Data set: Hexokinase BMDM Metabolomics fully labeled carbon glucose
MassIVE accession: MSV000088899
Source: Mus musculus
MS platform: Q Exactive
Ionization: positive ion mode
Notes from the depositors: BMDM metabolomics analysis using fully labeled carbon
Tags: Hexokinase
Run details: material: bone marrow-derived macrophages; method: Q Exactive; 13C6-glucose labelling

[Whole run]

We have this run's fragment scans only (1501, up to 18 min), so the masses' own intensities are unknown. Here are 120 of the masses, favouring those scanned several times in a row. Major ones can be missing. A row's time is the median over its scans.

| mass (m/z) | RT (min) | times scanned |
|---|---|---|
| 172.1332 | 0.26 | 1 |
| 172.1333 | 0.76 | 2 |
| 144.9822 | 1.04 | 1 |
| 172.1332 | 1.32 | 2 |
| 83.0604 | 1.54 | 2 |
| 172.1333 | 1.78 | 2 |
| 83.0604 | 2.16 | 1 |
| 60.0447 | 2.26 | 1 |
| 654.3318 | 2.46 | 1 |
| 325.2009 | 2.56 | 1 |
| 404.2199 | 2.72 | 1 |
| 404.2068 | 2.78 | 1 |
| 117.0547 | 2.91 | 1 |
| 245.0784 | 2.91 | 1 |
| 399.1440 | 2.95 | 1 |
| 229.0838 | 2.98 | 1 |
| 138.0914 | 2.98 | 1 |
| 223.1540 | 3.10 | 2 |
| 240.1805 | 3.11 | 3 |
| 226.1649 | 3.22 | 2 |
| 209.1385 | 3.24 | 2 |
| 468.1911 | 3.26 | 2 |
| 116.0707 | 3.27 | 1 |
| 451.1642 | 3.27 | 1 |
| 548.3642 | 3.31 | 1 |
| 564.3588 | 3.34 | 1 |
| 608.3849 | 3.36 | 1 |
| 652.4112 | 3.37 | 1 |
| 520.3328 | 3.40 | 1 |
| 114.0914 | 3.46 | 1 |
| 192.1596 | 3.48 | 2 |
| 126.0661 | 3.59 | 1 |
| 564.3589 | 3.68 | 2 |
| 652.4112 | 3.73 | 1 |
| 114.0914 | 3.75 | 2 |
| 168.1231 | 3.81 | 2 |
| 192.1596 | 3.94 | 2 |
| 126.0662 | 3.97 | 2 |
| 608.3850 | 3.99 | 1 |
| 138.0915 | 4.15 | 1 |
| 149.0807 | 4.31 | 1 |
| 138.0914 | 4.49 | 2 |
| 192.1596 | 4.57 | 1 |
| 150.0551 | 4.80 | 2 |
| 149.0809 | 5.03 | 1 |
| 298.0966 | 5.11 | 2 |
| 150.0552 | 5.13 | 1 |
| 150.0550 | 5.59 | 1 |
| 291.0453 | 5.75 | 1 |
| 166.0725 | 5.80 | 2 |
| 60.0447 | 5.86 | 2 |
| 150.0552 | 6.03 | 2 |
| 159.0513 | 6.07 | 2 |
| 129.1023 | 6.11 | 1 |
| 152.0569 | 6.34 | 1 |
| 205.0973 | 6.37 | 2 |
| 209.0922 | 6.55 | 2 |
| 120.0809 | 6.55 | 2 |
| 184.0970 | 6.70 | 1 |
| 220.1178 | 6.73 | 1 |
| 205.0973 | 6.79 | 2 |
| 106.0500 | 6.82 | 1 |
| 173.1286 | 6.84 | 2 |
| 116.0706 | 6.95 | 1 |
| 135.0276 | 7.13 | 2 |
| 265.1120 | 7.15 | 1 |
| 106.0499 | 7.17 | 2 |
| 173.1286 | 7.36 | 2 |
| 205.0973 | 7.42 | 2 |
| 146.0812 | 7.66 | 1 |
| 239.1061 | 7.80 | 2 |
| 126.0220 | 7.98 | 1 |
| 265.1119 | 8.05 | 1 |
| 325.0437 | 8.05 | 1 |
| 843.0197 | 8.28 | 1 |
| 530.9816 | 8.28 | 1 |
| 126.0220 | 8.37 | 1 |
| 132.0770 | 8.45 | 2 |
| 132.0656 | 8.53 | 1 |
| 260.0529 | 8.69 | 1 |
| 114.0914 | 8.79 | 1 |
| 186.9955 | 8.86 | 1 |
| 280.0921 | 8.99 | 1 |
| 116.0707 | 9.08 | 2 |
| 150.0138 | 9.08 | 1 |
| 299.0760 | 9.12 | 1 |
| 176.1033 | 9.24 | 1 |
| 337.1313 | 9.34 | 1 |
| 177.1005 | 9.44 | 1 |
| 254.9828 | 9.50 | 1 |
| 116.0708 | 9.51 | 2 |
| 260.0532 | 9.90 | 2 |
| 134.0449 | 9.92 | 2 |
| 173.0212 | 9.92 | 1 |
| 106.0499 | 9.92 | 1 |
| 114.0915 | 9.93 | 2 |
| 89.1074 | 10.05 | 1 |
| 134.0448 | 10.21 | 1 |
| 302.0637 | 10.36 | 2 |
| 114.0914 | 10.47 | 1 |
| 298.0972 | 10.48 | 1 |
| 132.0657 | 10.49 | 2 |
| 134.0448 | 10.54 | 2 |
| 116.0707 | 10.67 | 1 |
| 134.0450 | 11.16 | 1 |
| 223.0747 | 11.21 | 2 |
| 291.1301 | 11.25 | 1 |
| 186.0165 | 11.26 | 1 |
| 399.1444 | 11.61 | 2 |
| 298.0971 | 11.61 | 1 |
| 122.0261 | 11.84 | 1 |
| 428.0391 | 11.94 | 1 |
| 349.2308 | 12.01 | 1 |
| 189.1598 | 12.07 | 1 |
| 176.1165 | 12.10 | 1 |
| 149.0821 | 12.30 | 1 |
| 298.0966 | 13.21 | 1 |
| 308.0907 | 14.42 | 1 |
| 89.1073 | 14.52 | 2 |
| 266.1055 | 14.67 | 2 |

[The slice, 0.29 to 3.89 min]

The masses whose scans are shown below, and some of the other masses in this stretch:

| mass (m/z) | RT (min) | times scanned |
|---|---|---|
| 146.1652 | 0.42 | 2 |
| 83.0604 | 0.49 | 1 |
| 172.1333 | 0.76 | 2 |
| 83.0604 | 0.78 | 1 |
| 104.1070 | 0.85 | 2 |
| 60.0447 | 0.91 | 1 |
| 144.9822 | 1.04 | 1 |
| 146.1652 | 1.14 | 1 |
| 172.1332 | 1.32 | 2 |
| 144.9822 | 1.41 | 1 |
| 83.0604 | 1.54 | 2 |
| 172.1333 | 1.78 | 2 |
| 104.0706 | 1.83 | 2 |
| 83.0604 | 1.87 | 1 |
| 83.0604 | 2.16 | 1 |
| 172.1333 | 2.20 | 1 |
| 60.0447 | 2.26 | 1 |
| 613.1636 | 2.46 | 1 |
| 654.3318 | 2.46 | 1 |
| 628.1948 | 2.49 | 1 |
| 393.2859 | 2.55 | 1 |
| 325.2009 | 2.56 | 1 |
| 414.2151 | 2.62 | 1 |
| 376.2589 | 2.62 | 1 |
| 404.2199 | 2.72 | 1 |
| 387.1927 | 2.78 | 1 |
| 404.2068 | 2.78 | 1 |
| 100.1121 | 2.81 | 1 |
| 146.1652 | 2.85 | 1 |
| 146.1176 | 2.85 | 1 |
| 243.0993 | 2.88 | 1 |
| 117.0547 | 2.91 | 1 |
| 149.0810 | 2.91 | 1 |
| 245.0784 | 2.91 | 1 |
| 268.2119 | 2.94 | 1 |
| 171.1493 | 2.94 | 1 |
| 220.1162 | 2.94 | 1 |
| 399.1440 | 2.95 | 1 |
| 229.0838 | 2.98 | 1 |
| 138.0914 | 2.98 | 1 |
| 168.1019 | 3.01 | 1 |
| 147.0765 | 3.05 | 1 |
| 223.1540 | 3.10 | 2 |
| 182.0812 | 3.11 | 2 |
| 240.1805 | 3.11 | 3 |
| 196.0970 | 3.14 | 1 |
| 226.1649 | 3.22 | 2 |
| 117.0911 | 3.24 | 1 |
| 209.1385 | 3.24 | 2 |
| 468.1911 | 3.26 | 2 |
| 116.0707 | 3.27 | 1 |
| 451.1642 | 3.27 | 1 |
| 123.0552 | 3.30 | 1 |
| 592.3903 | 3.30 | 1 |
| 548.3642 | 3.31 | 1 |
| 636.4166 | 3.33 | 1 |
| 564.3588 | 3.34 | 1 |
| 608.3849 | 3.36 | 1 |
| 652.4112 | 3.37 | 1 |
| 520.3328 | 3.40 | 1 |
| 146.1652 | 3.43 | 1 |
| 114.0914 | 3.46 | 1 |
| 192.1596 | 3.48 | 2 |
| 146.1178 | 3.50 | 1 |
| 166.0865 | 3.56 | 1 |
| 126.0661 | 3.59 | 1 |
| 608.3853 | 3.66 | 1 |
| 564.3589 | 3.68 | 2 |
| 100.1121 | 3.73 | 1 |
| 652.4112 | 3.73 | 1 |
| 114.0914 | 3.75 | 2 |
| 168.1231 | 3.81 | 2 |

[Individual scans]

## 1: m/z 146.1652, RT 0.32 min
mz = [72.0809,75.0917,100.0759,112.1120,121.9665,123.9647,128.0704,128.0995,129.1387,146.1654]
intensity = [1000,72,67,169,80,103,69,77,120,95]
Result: spermidine, NCCCCNCCCN or a close isomer (C7H19N3, [M+H]+). Estimated probability 0.93.
Candidates for C7H19N3 [M+H]+, with the chance of each: spermidine, NCCCCNCCCN, p=46% | other, p=54%
Annotated peaks: 146.1654 = C7H20N3+ (precursor) | 129.1387 = C7H17N2+ | 75.0917 = C3H11N2+ | 72.0809 = C4H10N+

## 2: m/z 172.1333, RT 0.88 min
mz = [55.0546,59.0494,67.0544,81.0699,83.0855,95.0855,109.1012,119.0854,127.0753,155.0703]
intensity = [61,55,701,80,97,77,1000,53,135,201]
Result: The ion is C9H18NO2+. Estimated probability 1.00.
Annotated peaks: 127.0753 = C7H11O2+ | 119.0854 = C9H11+ | 109.1012 = C8H13+ | 95.0855 = C7H11+ | 83.0855 = C6H11+ | 81.0699 = C6H9+ | 67.0544 = C5H7+ | 59.0494 = C3H7O+ | 55.0546 = C4H7+

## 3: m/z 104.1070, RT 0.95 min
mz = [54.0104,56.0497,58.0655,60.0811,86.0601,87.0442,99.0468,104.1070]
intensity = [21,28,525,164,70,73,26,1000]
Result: The ion is C5H14NO+. Estimated probability 1.00. Class: Organonitrogen compounds.
Annotated peaks: 104.1070 = C5H14NO+ (precursor) | 60.0811 = C3H10N+ | 58.0655 = C3H8N+ | 56.0497 = C3H6N+

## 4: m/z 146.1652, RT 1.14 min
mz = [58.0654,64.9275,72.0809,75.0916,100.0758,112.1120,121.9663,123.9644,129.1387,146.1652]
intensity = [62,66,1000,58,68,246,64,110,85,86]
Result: Neutral formula C7H19N3 ([M+H]+); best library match spermidine, SMILES NCCCCNCCCN.
Annotated peaks: 146.1652 = C7H20N3+ (precursor) | 129.1387 = C7H17N2+ | 75.0916 = C3H11N2+ | 72.0809 = C4H10N+ | 58.0654 = C3H8N+

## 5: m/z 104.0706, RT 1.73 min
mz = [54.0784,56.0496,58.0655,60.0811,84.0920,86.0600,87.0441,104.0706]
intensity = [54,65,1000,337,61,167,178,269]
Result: The ion is C4H10NO2+. Estimated probability 1.00.
Annotated peaks: 104.0706 = C4H10NO2+ (precursor) | 87.0441 = C4H7O2+ | 86.0600 = C4H8NO+ | 60.0811 = C3H10N+ | 58.0655 = C3H8N+ | 56.0496 = C3H6N+

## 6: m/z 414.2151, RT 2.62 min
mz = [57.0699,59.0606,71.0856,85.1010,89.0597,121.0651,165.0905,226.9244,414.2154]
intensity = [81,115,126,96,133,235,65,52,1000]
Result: Tentatively CC(C)(C)C(=O)Nc1cc(NC(=O)C(C)(C)C)cc(NC(=O)C(C)(C)C)c1 (C21H33N3O3, [M+K]+). Estimated probability 0.55. Class: Benzene and substituted derivatives. Another ion of the same compound would help confirm this.
Annotated peaks: 414.2154 = C21H33KN3O3+ (precursor) | 165.0905 = C10H13O2+ | 121.0651 = C8H9O+ | 85.1010 = C6H13+ | 71.0856 = C5H11+ | 59.0606 = C2H7N2+ | 57.0699 = C4H9+

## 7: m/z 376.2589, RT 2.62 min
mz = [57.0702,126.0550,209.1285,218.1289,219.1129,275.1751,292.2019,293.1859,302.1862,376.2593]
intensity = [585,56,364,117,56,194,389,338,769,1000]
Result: Appears at about the same time as scan 6, and together they fit one molecule, C21H33N3O3, as [M+K]+ there and [M+H]+ here. Likely CC(C)(C)C(=O)Nc1cc(NC(=O)C(C)(C)C)cc(NC(=O)C(C)(C)C)c1 (C21H33N3O3, [M+H]+). Estimated probability 0.75. Class: Benzene and substituted derivatives.
Candidates for C21H33N3O3 [M+H]+, with the chance of each: CC(C)(C)C(=O)Nc1cc(NC(=O)C(C)(C)C)cc(NC(=O)C(C)(C)C)c1, p=75% | other, p=25%
Annotated peaks: 376.2593 = C21H34N3O3+ (precursor) | 302.1862 = C17H24N3O2+ | 293.1859 = C16H25N2O3+ | 292.2019 = C16H26N3O2+ | 275.1751 = C16H23N2O2+ | 219.1129 = C12H15N2O2+ | 218.1289 = C12H16N3O+ | 209.1285 = C11H17N2O2+ | 126.0550 = C6H8NO2+ | 57.0702 = C4H9+

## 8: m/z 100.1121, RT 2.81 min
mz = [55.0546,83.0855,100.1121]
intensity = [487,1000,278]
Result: The ion is C6H14N+. Estimated probability 1.00.
Annotated peaks: 100.1121 = C6H14N+ (precursor) | 83.0855 = C6H11+ | 55.0546 = C4H7+

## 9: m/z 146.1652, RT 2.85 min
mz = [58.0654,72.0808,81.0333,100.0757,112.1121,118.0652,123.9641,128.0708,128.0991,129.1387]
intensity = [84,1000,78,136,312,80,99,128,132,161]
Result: Likely spermidine, NCCCCNCCCN or a close isomer (C7H19N3, [M+H]+). Estimated probability 0.89. Class: Organonitrogen compounds.
Candidates for C7H19N3 [M+H]+, with the chance of each: spermidine, NCCCCNCCCN, p=45% | other, p=55%
Annotated peaks: 129.1387 = C7H17N2+ | 72.0808 = C4H10N+ | 58.0654 = C3H8N+

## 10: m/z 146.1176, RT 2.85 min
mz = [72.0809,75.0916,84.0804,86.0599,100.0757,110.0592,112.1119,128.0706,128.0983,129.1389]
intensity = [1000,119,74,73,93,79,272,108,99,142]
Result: Tentative composition C7H16NO2+. The call may need more than this one scan. Estimated probability 0.84.
Annotated peaks: 100.0757 = C5H10NO+ | 86.0599 = C4H8NO+ | 84.0804 = C5H10N+ | 72.0809 = C4H10N+

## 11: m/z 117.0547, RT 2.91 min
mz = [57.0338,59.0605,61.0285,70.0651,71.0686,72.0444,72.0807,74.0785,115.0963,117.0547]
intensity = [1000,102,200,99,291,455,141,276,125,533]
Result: C5H9O3+; most likely C5H8O3 as [M+H]+. No structure assigned.

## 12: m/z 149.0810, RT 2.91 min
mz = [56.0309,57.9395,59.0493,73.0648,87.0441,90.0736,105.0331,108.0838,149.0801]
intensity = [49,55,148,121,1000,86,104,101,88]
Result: C6H13O4+; most likely C6H12O4 as [M+H]+. No structure assigned. Estimated probability 0.96.
Annotated peaks: 149.0801 = C6H13O4+ (precursor) | 87.0441 = C4H7O2+ | 73.0648 = C4H9O+ | 59.0493 = C3H7O+

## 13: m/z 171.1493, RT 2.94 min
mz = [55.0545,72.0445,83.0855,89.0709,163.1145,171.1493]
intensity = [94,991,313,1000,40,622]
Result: C9H19N2O+; most likely C9H18N2O as [M+H]+. No structure assigned. Estimated probability 0.90.
Candidates for C9H18N2O [M+H]+, with the chance of each: 3-Cyclohexyl-1,1-dimethylurea, CN(C)C(=O)NC1CCCCC1, p=14% | other, p=86%
Annotated peaks: 171.1493 = C9H19N2O+ (precursor) | 89.0709 = C3H9N2O+ | 83.0855 = C6H11+ | 72.0445 = C3H6NO+ | 55.0545 = C4H7+

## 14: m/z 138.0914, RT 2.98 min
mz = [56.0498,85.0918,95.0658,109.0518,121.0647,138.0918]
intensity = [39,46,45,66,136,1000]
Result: C8H12NO+; most likely C8H11NO as [M+H]+. No structure assigned. Estimated probability 0.98.
Candidates for C8H11NO [M+H]+, with the chance of each: Tyramine, NCCc1ccc(O)cc1, p=30% | 1-(furan-3-yl)-2-methylprop-2-en-1-amine, C=C(C)C(N)c1ccoc1, p=5% | m-Tyramine, NCCc1cccc(O)c1, p=3% | other, p=62%
Annotated peaks: 138.0918 = C8H12NO+ (precursor) | 121.0647 = C8H9O+ | 109.0518 = C6H7NO+• | 56.0498 = C3H6N+

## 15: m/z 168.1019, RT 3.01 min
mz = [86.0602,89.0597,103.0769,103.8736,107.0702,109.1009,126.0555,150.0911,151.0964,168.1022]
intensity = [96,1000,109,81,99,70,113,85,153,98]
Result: The ion is C9H14NO2+. Estimated probability 1.00.
Annotated peaks: 168.1022 = C9H14NO2+ (precursor) | 150.0911 = C9H12NO+ | 126.0555 = C6H8NO2+ | 109.1009 = C8H13+ | 86.0602 = C4H8NO+

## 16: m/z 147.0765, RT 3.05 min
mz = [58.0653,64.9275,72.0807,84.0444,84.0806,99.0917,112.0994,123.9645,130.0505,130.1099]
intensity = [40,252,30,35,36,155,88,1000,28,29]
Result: C5H11N2O3+; most likely C5H10N2O3 as [M+H]+. No structure assigned. Some main peaks are unassigned, so the spectrum may be mixed.

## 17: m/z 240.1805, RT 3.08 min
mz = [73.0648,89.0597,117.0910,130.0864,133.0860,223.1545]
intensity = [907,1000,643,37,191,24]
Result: Likely 3,6,9,12-Tetraoxatetradecan-1-ol, CCOCCOCCOCCOCCO (C10H22O5, [M+NH4]+). Estimated probability 0.75. Class: Organooxygen compounds.
Candidates for C10H22O5 [M+NH4]+, with the chance of each: 3,6,9,12-Tetraoxatetradecan-1-ol, CCOCCOCCOCCOCCO, p=75% | other, p=25%
Annotated peaks: 117.0910 = C6H13O2+ | 89.0597 = C4H9O2+ | 73.0648 = C4H9O+

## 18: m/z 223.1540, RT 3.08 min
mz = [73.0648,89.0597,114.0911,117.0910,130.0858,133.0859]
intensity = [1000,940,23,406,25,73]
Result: Elutes with scan 17, and together they fit one molecule, C10H22O5, as [M+NH4]+ there and [M+H]+ here. Likely 3,6,9,12-Tetraoxatetradecan-1-ol, CCOCCOCCOCCOCCO (C10H22O5, [M+H]+). Estimated probability 0.80. Class: Organooxygen compounds.
Candidates for C10H22O5 [M+H]+, with the chance of each: 3,6,9,12-Tetraoxatetradecan-1-ol, CCOCCOCCOCCOCCO, p=80% | other, p=20%
Annotated peaks: 133.0859 = C6H13O3+ | 117.0910 = C6H13O2+ | 89.0597 = C4H9O2+ | 73.0648 = C4H9O+

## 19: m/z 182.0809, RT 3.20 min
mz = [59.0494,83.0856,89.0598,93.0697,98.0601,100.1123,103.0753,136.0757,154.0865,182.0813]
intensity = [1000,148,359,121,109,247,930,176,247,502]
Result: The ion is C9H12NO3+. Estimated probability 0.99.
Annotated peaks: 182.0813 = C9H12NO3+ (precursor) | 154.0865 = C8H12NO2+ | 136.0757 = C8H10NO+ | 98.0601 = C5H8NO+ | 93.0697 = C7H9+ | 89.0598 = C4H9O2+ | 83.0856 = C6H11+ | 59.0494 = C3H7O+

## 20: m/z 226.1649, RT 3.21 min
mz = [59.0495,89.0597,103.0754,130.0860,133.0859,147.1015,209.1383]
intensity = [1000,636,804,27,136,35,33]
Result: Likely COCCOCCOCCOCCO (C9H20O5, [M+NH4]+). Estimated probability 0.81. Class: Organooxygen compounds.
Candidates for C9H20O5 [M+NH4]+, with the chance of each: COCCOCCOCCOCCO, p=81% | other, p=19%
Annotated peaks: 133.0859 = C6H13O3+ | 103.0754 = C5H11O2+ | 89.0597 = C4H9O2+ | 59.0495 = C3H7O+

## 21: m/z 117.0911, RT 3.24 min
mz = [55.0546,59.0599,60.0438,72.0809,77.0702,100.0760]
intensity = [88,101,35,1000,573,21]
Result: C6H13O2+; most likely C6H12O2 as [M+H]+. No structure assigned. Some main peaks are unassigned, so the spectrum may be mixed.

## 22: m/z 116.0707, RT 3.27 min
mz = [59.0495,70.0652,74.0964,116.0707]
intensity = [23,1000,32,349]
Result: [M+H]+ of C5H9NO2: Proline, O=C(O)C1CCCN1. Estimated probability 0.90. Class: Carboxylic acids and derivatives.
Candidates for C5H9NO2 [M+H]+, with the chance of each: Proline, O=C(O)C1CCCN1, p=90% | other, p=10%
Annotated peaks: 116.0707 = C5H10NO2+ (precursor) | 70.0652 = C4H8N+ pyrrolinium (proline/pyrrolidine immonium)

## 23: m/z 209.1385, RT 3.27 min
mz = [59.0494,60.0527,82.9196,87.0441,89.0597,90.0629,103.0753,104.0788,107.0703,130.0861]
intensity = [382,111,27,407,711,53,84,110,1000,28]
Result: Comes out with scan 20, and together they fit one molecule, C9H20O5, as [M+NH4]+ there and [M+H]+ here. The ion is then C9H21O5+.
Candidates for C9H20O5 [M+H]+, with the chance of each: COCCOCCOCCOCCO, p=43% | 3-[2-[2-(2-hydroxyethoxy)ethoxy]ethoxy]propan-1-ol, OCCCOCCOCCOCCO (in silico), p=3% | other, p=54%
Annotated peaks: 107.0703 = C4H11O3+ | 103.0753 = C5H11O2+ | 89.0597 = C4H9O2+ | 87.0441 = C4H7O2+ | 59.0494 = C3H7O+

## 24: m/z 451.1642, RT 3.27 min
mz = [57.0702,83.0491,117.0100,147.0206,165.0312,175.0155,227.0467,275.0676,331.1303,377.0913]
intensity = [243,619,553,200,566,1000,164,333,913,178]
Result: Tentative composition C19H33O8P2+. Estimated probability 0.61.
Annotated peaks: 377.0913 = C15H23O7P2+ | 227.0467 = C10H12O4P+ | 175.0155 = C6H8O4P+ | 165.0312 = C5H10O4P+ | 147.0206 = C5H8O3P+ | 83.0491 = C5H7O+ | 57.0702 = C4H9+

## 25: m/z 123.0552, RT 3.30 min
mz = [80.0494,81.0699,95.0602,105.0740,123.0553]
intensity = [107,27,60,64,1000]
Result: C6H7N2O+; most likely C6H6N2O as [M+H]+. No structure assigned. Estimated probability 0.92.
Candidates for C6H6N2O [M+H]+, with the chance of each: Isonicotinamide, NC(=O)c1ccncc1, p=34% | other, p=66%
Annotated peaks: 123.0553 = C6H7N2O+ (precursor) | 95.0602 = C5H7N2+ | 80.0494 = C5H6N+

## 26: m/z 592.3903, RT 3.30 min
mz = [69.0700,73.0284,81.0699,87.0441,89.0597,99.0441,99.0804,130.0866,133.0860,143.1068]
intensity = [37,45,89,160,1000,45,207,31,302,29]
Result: C26H58NO13+; most likely C26H54O13 as [M+NH4]+. No structure assigned. Estimated probability 0.95. Class: Organooxygen compounds.
Annotated peaks: 133.0860 = C6H13O3+ | 99.0804 = C6H11O+ | 99.0441 = C5H7O2+ | 89.0597 = C4H9O2+ | 87.0441 = C4H7O2+ | 81.0699 = C6H9+ | 73.0284 = C3H5O2+

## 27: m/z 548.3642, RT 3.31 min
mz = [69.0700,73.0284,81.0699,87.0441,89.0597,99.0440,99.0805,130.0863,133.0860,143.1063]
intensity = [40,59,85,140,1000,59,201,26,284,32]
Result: C24H54NO12+; most likely C24H50O12 as [M+NH4]+. No structure assigned. Estimated probability 0.96.
Annotated peaks: 133.0860 = C6H13O3+ | 99.0805 = C6H11O+ | 99.0440 = C5H7O2+ | 89.0597 = C4H9O2+ | 87.0441 = C4H7O2+ | 81.0699 = C6H9+ | 73.0284 = C3H5O2+ | 69.0700 = C5H9+

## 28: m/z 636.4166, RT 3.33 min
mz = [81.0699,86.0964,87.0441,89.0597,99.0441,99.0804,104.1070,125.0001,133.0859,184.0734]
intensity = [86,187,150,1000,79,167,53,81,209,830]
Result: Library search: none. Formula: undetermined. Small ions: 133.0859 C6H13O3+, 104.1070 C5H14NO+, 99.0804 C6H11O+, 99.0441 C5H7O2+, 89.0597 C4H9O2+, 87.0441 C4H7O2+, 86.0964 C5H12N+, 81.0699 C6H9+.

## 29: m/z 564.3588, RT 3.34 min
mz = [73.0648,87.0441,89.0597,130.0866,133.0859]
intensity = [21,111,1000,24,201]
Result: [M+NH4]+ of C24H50O13: dodecaethylene glycol, OCCOCCOCCOCCOCCOCCOCCOCCOCCOCCOCCOCCO. Estimated probability 0.95.
Candidates for C24H50O13 [M+NH4]+, with the chance of each: dodecaethylene glycol, OCCOCCOCCOCCOCCOCCOCCOCCOCCOCCOCCOCCO, p=95% | other, p=5%
Annotated peaks: 133.0859 = C6H13O3+ | 89.0597 = C4H9O2+ | 87.0441 = C4H7O2+

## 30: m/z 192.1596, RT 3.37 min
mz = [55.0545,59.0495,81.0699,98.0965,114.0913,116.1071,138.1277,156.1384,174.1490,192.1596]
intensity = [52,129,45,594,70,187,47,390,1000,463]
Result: Putatively Triisopropanolamine (C9H21NO3, [M+H]+): CC(O)CN(CC(C)O)CC(C)O.
Annotated peaks: 192.1596 = C9H22NO3+ (precursor) | 174.1490 = C9H20NO2+ | 156.1384 = C9H18NO+ | 138.1277 = C9H16N+ | 116.1071 = C6H14NO+ | 114.0913 = C6H12NO+ | 98.0965 = C6H12N+ | 81.0699 = C6H9+ | 59.0495 = C3H7O+

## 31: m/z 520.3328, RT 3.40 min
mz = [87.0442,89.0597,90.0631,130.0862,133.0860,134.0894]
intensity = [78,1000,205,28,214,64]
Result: C22H46O12, [M+NH4]+: undecaethylene glycol or an isomer (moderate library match). OCCOCCOCCOCCOCCOCCOCCOCCOCCOCCOCCO.
Annotated peaks: 133.0860 = C6H13O3+ | 89.0597 = C4H9O2+ | 87.0442 = C4H7O2+

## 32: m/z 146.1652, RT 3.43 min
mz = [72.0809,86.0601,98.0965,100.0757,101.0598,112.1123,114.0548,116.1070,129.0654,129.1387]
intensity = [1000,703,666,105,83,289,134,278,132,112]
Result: Tentatively spermidine, NCCCCNCCCN (C7H19N3, [M+H]+).

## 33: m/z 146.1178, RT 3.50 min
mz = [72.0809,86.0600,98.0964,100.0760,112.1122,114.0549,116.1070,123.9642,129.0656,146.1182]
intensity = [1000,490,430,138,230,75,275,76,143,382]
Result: The ion is C7H16NO2+. Estimated probability 0.99.
Annotated peaks: 146.1182 = C7H16NO2+ (precursor) | 116.1070 = C6H14NO+ | 100.0760 = C5H10NO+ | 98.0964 = C6H12N+ | 86.0600 = C4H8NO+ | 72.0809 = C4H10N+

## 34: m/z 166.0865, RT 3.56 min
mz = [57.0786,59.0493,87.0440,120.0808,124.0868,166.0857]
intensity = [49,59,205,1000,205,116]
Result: C9H12NO2+; most likely C9H11NO2 as [M+H]+. No structure assigned. Estimated probability 0.97.
Candidates for C9H11NO2 [M+H]+, with the chance of each: Phenylalanine, NC(Cc1ccccc1)C(=O)O, p=27% | other, p=73%
Annotated peaks: 166.0857 = C9H12NO2+ (precursor) | 120.0808 = C8H10N+ | 87.0440 = C4H7O2+ | 59.0493 = C3H7O+

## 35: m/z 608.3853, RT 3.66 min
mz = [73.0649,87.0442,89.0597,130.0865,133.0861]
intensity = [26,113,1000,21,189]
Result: [M+NH4]+ of C26H54O14: HO-PEG13-OH, OCCOCCOCCOCCOCCOCCOCCOCCOCCOCCOCCOCCOCCO. Estimated probability 0.96.
Candidates for C26H54O14 [M+NH4]+, with the chance of each: HO-PEG13-OH, OCCOCCOCCOCCOCCOCCOCCOCCOCCOCCOCCOCCOCCO, p=96% | other, p=4%
Annotated peaks: 133.0861 = C6H13O3+ | 89.0597 = C4H9O2+ | 87.0442 = C4H7O2+

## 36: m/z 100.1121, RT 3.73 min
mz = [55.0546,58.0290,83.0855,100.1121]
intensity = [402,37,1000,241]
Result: The ion is C6H14N+. Estimated probability 1.00. Class: Organonitrogen compounds.
Annotated peaks: 100.1121 = C6H14N+ (precursor) | 83.0855 = C6H11+ | 55.0546 = C4H7+

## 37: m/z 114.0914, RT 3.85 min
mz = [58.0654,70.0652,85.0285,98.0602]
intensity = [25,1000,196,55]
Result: C6H12NO+; most likely C6H11NO as [M+H]+. No structure assigned. Estimated probability 0.87.
Candidates for C6H11NO [M+H]+, with the chance of each: 2,4,5-trimethyl-2,5-dihydro-1,3-oxazole, CC1=NC(C)OC1C, p=18% | other, p=82%
Annotated peaks: 98.0602 = C5H8NO+ | 70.0652 = C4H8N+

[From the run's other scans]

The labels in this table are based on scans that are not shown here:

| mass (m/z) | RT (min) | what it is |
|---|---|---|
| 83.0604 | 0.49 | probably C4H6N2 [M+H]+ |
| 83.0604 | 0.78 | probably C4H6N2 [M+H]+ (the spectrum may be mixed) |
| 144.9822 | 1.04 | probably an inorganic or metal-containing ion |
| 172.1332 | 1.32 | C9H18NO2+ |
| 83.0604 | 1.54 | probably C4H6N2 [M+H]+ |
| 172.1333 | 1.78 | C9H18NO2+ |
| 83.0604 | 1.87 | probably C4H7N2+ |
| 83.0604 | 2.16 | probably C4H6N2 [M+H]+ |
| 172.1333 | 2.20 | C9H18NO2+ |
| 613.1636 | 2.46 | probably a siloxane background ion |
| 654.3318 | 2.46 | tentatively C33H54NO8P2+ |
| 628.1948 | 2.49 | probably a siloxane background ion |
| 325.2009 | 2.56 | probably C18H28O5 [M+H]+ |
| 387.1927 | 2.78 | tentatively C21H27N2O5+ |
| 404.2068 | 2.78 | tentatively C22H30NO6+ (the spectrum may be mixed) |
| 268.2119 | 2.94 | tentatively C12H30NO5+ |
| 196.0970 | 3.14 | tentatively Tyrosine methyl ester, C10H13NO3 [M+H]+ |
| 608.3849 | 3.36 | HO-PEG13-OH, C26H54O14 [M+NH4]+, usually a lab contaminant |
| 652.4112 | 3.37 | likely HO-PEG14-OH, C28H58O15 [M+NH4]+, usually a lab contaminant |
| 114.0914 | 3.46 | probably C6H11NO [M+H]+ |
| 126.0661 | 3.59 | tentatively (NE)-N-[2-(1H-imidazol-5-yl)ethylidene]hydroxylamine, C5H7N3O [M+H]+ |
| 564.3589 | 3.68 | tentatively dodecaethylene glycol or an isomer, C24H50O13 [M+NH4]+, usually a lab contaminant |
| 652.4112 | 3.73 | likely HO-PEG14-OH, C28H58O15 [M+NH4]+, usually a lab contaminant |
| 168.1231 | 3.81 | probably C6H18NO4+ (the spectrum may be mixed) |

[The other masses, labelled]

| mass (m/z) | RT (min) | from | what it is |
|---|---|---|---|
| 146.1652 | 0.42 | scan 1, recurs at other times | spermidine or an isomer, C7H19N3 [M+H]+ (perhaps background, or a peak's tail) |
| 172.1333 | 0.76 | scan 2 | C9H18NO2+ |
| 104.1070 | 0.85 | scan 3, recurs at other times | C5H14NO+ (perhaps background, or a peak's tail) |
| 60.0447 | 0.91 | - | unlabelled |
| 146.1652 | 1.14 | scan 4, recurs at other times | putatively spermidine, C7H19N3 [M+H]+ (perhaps background, or a peak's tail) |
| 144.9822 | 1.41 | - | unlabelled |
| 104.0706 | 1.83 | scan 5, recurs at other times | C4H10NO2+ (perhaps background, or a peak's tail) |
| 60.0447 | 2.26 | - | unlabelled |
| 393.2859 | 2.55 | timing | probably [M+NH4]+ of the molecule that gives 376.2589 (C21H33N3O3), usually a lab contaminant |
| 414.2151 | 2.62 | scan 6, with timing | probably [M+K]+ of the molecule that gives 376.2589 (C21H33N3O3), usually a lab contaminant |
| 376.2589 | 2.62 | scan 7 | likely CC(C)(C)C(=O)Nc1cc(NC(=O)C(C)(C)C)cc(NC(=O)C(C)(C)C)c1, C21H33N3O3 [M+H]+, usually a lab contaminant |
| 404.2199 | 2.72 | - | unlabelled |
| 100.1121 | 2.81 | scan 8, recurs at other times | C6H14N+ (perhaps background, or a peak's tail) |
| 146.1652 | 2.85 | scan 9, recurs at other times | likely spermidine or an isomer, C7H19N3 [M+H]+ (perhaps background, or a peak's tail) |
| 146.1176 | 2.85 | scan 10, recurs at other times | tentatively C7H16NO2+ (perhaps background, or a peak's tail) |
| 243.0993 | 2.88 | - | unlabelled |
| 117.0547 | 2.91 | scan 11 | probably C5H8O3 [M+H]+ |
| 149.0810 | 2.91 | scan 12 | probably C6H12O4 [M+H]+ |
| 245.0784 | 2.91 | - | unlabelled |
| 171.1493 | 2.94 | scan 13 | probably C9H18N2O [M+H]+ |
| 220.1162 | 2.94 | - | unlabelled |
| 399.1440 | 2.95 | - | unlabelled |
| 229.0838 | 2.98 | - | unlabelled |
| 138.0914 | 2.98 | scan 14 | probably C8H11NO [M+H]+ |
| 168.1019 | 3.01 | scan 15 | C9H14NO2+ |
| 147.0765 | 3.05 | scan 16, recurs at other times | probably C5H10N2O3 [M+H]+ (the spectrum may be mixed) (perhaps background, or a peak's tail) |
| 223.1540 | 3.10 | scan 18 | likely 3,6,9,12-Tetraoxatetradecan-1-ol, C10H22O5 [M+H]+, usually a lab contaminant |
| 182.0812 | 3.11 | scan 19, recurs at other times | C9H12NO3+ (perhaps background, or a peak's tail) |
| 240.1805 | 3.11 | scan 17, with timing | probably [M+NH4]+ of the molecule that gives 223.1540 (likely 3,6,9,12-Tetraoxatetradecan-1-ol), usually a lab contaminant |
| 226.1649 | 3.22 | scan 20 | likely COCCOCCOCCOCCO, C9H20O5 [M+NH4]+, usually a lab contaminant |
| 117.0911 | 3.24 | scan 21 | probably C6H12O2 [M+H]+ (the spectrum may be mixed) |
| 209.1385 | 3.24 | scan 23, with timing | probably [M+H]+ of the molecule that gives 226.1649 (likely COCCOCCOCCOCCO), usually a lab contaminant |
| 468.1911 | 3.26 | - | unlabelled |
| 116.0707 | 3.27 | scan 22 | Proline, C5H9NO2 [M+H]+ |
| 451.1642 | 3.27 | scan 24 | tentatively C19H33O8P2+ |
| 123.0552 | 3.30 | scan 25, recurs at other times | probably C6H6N2O [M+H]+ (perhaps background, or a peak's tail) |
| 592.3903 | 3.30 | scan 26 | probably C26H54O13 [M+NH4]+ |
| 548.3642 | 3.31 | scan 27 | probably C24H50O12 [M+NH4]+ |
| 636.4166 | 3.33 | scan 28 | unlabelled |
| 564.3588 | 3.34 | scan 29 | dodecaethylene glycol, C24H50O13 [M+NH4]+, usually a lab contaminant |
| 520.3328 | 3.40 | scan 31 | tentatively undecaethylene glycol or an isomer, C22H46O12 [M+NH4]+, usually a lab contaminant |
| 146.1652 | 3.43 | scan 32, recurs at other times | tentatively spermidine, C7H19N3 [M+H]+ (perhaps background, or a peak's tail) |
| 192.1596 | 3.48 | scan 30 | putatively Triisopropanolamine, C9H21NO3 [M+H]+, usually a lab contaminant |
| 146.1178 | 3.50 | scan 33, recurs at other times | C7H16NO2+ (perhaps background, or a peak's tail) |
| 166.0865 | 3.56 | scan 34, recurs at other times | probably C9H11NO2 [M+H]+ (perhaps background, or a peak's tail) |
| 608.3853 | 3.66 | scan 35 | HO-PEG13-OH, C26H54O14 [M+NH4]+, usually a lab contaminant |
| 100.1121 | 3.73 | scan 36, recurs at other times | C6H14N+ (perhaps background, or a peak's tail) |
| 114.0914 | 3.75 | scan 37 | probably C6H11NO [M+H]+ |

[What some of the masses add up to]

- At 2.62 min, 3 masses probably come from one molecule, likely CC(C)(C)C(=O)Nc1cc(NC(=O)C(C)(C)C)cc(NC(=O)C(C)(C)C)c1 (C21H33N3O3), usually a lab contaminant: 376.2589 [M+H]+, 393.2859 [M+NH4]+ and 414.2151 [M+K]+.
- At 3.10 min, 2 masses probably come from one molecule, likely 3,6,9,12-Tetraoxatetradecan-1-ol (C10H22O5), usually a lab contaminant: 223.1540 [M+H]+ and 240.1805 [M+NH4]+.
- At 3.22 min, 2 masses probably come from one molecule, likely COCCOCCOCCOCCO (C9H20O5), usually a lab contaminant: 226.1649 [M+NH4]+ and 209.1385 [M+H]+.